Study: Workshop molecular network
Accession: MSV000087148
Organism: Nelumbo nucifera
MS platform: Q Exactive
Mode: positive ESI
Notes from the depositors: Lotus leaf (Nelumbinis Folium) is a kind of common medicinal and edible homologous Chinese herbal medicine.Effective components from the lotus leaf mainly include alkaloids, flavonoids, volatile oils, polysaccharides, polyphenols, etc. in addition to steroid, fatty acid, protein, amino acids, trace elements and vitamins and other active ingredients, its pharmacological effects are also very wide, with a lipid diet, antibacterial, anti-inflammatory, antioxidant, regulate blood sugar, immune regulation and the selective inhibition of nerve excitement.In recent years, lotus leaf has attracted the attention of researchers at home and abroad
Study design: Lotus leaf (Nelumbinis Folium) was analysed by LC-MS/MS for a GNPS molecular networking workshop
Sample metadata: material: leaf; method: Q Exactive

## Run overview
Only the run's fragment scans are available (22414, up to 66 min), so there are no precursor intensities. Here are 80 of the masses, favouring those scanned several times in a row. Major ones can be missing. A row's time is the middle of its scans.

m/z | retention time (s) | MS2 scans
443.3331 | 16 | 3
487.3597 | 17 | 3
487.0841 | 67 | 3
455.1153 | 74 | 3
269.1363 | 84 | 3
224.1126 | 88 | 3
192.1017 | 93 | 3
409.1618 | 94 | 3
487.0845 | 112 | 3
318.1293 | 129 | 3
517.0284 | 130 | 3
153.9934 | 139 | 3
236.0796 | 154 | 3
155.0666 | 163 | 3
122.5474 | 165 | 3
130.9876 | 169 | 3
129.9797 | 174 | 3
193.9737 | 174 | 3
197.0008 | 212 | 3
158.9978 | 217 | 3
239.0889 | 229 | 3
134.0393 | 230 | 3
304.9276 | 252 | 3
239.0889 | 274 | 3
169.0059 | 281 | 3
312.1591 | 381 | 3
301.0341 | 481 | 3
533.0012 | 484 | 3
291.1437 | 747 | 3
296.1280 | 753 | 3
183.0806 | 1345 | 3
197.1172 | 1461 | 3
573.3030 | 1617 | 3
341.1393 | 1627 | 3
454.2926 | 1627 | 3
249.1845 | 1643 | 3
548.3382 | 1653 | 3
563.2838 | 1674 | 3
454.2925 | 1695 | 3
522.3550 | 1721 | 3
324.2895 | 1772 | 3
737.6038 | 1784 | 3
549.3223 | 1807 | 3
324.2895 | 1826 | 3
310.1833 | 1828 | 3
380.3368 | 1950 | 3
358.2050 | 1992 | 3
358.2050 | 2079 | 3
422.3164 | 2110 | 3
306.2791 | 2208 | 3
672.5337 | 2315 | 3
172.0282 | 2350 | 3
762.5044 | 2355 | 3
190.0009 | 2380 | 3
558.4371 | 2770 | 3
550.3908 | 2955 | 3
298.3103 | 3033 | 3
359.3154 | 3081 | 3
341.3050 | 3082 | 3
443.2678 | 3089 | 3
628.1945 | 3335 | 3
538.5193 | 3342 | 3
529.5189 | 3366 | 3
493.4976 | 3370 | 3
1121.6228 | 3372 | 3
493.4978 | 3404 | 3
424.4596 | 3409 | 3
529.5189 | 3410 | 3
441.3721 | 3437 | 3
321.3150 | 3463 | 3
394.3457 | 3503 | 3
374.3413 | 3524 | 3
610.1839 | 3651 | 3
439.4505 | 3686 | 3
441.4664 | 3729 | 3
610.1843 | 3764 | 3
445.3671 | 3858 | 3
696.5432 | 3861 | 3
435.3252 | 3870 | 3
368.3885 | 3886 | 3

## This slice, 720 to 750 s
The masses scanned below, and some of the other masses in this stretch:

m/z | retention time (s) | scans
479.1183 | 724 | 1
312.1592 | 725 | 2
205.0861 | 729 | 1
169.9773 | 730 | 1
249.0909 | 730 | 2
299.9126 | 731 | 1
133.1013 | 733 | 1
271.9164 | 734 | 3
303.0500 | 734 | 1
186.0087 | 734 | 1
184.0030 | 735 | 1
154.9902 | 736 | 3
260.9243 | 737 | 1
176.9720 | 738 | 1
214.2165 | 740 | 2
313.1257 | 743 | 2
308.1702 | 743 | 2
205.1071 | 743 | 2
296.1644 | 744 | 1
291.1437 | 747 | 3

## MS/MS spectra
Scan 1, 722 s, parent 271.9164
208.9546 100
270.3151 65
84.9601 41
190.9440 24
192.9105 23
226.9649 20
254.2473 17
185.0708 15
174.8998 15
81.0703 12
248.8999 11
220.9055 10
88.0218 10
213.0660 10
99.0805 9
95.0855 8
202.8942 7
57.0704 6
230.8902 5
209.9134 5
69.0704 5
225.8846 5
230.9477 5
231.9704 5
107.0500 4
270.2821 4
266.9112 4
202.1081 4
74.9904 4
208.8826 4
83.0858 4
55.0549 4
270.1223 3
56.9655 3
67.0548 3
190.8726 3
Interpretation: Reads as inorganic or metal-containing ion.

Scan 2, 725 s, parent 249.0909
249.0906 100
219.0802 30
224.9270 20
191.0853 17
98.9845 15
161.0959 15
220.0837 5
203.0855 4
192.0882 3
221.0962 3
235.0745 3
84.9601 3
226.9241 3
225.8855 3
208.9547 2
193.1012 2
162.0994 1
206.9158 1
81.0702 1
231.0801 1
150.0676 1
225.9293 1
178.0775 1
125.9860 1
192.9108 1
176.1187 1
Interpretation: The ion is C17H13O2+.

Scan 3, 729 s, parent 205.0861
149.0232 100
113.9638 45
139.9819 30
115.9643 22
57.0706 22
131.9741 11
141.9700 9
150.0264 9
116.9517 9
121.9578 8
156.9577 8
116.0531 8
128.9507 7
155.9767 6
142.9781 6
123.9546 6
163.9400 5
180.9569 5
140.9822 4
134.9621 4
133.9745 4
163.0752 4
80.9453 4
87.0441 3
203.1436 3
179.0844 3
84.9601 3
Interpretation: Tentative composition C12H13O3+. A better scan would help confirm this.
Fragment ions:
57.0706 C4H9+ loss of C8H4O3
149.0232 C8H5O3+ loss of C4H8
Ranked candidates:
Monobutyl phthalate, CCCCOC(=O)c1ccccc1C(=O)O as [M+H-H2O]+: 0.20
3-ethyl-2,3-dihydrofuro[2,3-h][1,4]benzodioxine, CCC1COc2c(ccc3occc23)O1 as [M+H]+: 0.03
none of these: 0.77

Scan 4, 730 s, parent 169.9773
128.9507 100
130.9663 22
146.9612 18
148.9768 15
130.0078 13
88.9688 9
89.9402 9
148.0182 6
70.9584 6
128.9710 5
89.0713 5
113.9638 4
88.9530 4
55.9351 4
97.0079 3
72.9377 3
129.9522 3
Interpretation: Reads as inorganic or metal-containing ion.

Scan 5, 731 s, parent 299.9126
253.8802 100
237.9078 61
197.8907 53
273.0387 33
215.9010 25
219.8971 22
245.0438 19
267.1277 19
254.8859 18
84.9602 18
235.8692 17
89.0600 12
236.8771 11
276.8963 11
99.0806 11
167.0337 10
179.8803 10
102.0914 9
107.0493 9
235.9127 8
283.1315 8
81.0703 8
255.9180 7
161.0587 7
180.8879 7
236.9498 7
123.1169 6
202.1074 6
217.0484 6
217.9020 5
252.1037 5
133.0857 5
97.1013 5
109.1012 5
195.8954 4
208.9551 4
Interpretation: Reads as inorganic or metal-containing ion.

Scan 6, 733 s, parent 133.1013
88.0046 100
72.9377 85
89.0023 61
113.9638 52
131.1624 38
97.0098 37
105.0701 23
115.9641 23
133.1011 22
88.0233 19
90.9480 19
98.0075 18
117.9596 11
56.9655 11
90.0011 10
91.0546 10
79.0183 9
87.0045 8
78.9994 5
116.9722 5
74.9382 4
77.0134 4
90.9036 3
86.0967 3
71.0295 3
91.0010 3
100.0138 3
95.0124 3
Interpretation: Tentative composition C10H13+. This spectrum alone may not be enough to confirm it. Some main peaks are unassigned, so the spectrum may be mixed.

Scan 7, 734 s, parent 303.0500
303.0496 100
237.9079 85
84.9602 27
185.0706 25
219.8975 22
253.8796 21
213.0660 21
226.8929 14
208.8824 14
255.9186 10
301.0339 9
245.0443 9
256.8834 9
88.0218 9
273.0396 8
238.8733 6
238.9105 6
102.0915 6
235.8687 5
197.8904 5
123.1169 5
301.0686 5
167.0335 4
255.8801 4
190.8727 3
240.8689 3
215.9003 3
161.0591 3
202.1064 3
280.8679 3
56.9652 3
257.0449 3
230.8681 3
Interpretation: Tentative composition C15H11O7+. Some main peaks are unassigned, so the spectrum may be mixed.

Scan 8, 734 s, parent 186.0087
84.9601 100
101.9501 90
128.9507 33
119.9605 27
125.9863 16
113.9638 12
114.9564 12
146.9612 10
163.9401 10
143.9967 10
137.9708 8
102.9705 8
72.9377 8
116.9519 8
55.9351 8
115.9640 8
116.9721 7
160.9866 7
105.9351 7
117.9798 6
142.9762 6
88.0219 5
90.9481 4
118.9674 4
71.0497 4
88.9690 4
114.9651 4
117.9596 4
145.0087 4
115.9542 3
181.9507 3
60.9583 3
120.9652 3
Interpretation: Reads as inorganic or metal-containing ion.

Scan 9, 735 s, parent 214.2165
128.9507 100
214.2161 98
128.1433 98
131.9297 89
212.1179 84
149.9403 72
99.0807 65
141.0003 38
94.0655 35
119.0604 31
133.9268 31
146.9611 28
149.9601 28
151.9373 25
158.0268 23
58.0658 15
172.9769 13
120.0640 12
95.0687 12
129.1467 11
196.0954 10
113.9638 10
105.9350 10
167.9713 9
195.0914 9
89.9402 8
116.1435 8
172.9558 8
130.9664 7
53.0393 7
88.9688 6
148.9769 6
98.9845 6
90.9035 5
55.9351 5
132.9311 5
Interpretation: Tentative composition C13H28NO+. Some main peaks are unassigned, so the spectrum may be mixed.

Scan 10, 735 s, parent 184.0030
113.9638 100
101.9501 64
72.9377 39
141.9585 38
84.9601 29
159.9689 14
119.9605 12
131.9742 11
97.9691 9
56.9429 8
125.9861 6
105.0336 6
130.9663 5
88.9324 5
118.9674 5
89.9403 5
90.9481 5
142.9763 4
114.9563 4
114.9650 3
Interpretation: Reads as inorganic or metal-containing ion.

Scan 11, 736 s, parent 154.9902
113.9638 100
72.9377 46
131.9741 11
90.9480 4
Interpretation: Reads as inorganic or metal-containing ion.

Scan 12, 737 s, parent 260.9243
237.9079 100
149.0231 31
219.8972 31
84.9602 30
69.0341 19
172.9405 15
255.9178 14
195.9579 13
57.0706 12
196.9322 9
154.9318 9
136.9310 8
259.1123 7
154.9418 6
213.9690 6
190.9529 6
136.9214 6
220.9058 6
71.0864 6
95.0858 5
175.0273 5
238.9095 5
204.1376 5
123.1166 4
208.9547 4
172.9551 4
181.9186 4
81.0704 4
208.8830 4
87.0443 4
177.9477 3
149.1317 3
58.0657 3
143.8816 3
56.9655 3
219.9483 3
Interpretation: Reads as inorganic or metal-containing ion.

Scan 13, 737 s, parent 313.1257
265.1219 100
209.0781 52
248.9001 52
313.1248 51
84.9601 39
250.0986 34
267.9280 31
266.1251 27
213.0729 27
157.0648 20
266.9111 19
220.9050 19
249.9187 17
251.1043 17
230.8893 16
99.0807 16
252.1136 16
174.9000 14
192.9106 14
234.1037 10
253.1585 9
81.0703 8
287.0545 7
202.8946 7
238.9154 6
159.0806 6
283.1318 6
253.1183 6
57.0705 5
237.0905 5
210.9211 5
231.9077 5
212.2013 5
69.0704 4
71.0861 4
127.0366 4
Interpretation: The ion is C13H22NaO7+. Another ion of the same compound would help confirm this. Some main peaks are unassigned, so the spectrum may be mixed.

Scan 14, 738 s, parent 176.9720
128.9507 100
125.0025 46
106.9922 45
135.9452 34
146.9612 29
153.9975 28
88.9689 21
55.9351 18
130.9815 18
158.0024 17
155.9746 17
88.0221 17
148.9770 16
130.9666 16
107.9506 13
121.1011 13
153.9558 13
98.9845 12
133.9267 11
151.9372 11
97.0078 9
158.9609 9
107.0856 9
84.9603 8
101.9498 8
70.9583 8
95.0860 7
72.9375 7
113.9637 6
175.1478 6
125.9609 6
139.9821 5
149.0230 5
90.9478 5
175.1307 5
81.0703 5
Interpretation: Reads as inorganic or metal-containing ion.

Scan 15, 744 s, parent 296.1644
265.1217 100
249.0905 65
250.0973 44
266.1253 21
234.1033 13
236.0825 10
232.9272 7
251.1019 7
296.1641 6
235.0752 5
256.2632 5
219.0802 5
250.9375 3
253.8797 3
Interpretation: Tentative composition C19H22NO2+. This spectrum alone may not be enough to confirm it.

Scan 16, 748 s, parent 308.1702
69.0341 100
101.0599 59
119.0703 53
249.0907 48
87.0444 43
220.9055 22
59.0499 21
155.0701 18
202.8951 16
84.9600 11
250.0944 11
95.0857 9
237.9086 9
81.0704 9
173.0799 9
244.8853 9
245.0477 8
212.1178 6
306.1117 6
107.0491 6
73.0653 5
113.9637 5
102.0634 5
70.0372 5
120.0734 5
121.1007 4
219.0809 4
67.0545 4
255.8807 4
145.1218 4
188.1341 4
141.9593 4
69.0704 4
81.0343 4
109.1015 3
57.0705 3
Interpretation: Ion C13H26NO7+, likely [M+NH4]+ of C13H22O7; structure open.
Fragment ions:
59.0499 C3H7O+
67.0545 C5H7+
69.0341 C4H5O+
73.0653 C4H9O+
81.0704 C6H9+
87.0444 C4H7O2+
95.0857 C7H11+
101.0599 C5H9O2+
107.0491 C7H7O+
119.0703 C5H11O3+ loss of C8H15NO4
121.1007 C9H13+
155.0701 C8H11O3+
Ranked candidates for C13H22O7 [M+NH4]+:
COC(=O)CC(C)OC(=O)CC(C)OC(=O)CC(C)O: 0.34
none of these: 0.66

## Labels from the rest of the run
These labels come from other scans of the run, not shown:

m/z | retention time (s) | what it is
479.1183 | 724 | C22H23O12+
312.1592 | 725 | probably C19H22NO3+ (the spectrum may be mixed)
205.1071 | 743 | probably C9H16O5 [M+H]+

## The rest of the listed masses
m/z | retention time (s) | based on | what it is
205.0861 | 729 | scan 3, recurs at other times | tentatively C12H13O3+ (perhaps background, or a peak's tail)
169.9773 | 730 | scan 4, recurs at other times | probably an inorganic or metal-containing ion (perhaps background, or a peak's tail)
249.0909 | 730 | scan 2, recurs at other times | probably C17H13O2+ (perhaps background, or a peak's tail)
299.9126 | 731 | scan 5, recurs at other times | probably an inorganic or metal-containing ion (perhaps background, or a peak's tail)
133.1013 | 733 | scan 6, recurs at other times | tentatively C10H13+ (the spectrum may be mixed) (perhaps background, or a peak's tail)
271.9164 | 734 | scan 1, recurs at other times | probably an inorganic or metal-containing ion (perhaps background, or a peak's tail)
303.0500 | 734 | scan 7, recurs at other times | tentatively C15H11O7+ (the spectrum may be mixed) (perhaps background, or a peak's tail)
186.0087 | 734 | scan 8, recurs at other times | probably an inorganic or metal-containing ion (perhaps background, or a peak's tail)
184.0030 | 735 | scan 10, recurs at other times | probably an inorganic or metal-containing ion (perhaps background, or a peak's tail)
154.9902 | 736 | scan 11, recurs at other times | probably an inorganic or metal-containing ion (perhaps background, or a peak's tail)
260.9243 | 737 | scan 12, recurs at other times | probably an inorganic or metal-containing ion (perhaps background, or a peak's tail)
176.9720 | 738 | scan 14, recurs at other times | probably an inorganic or metal-containing ion (perhaps background, or a peak's tail)
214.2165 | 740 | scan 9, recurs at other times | tentatively C13H28NO+ (the spectrum may be mixed) (perhaps background, or a peak's tail)
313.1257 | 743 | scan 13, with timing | probably [M+Na]+ of the molecule that gives 308.1702 (C13H22O7)
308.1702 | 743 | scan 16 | probably C13H22O7 [M+NH4]+
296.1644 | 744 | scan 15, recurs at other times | tentatively C19H22NO2+ (perhaps background, or a peak's tail)
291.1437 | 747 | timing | probably [M+H]+ of the molecule that gives 308.1702 (C13H22O7)

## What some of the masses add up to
- At 743 s, 3 masses probably come from one molecule, C13H22O7: 308.1702 [M+NH4]+, 291.1437 [M+H]+ and 313.1257 [M+Na]+.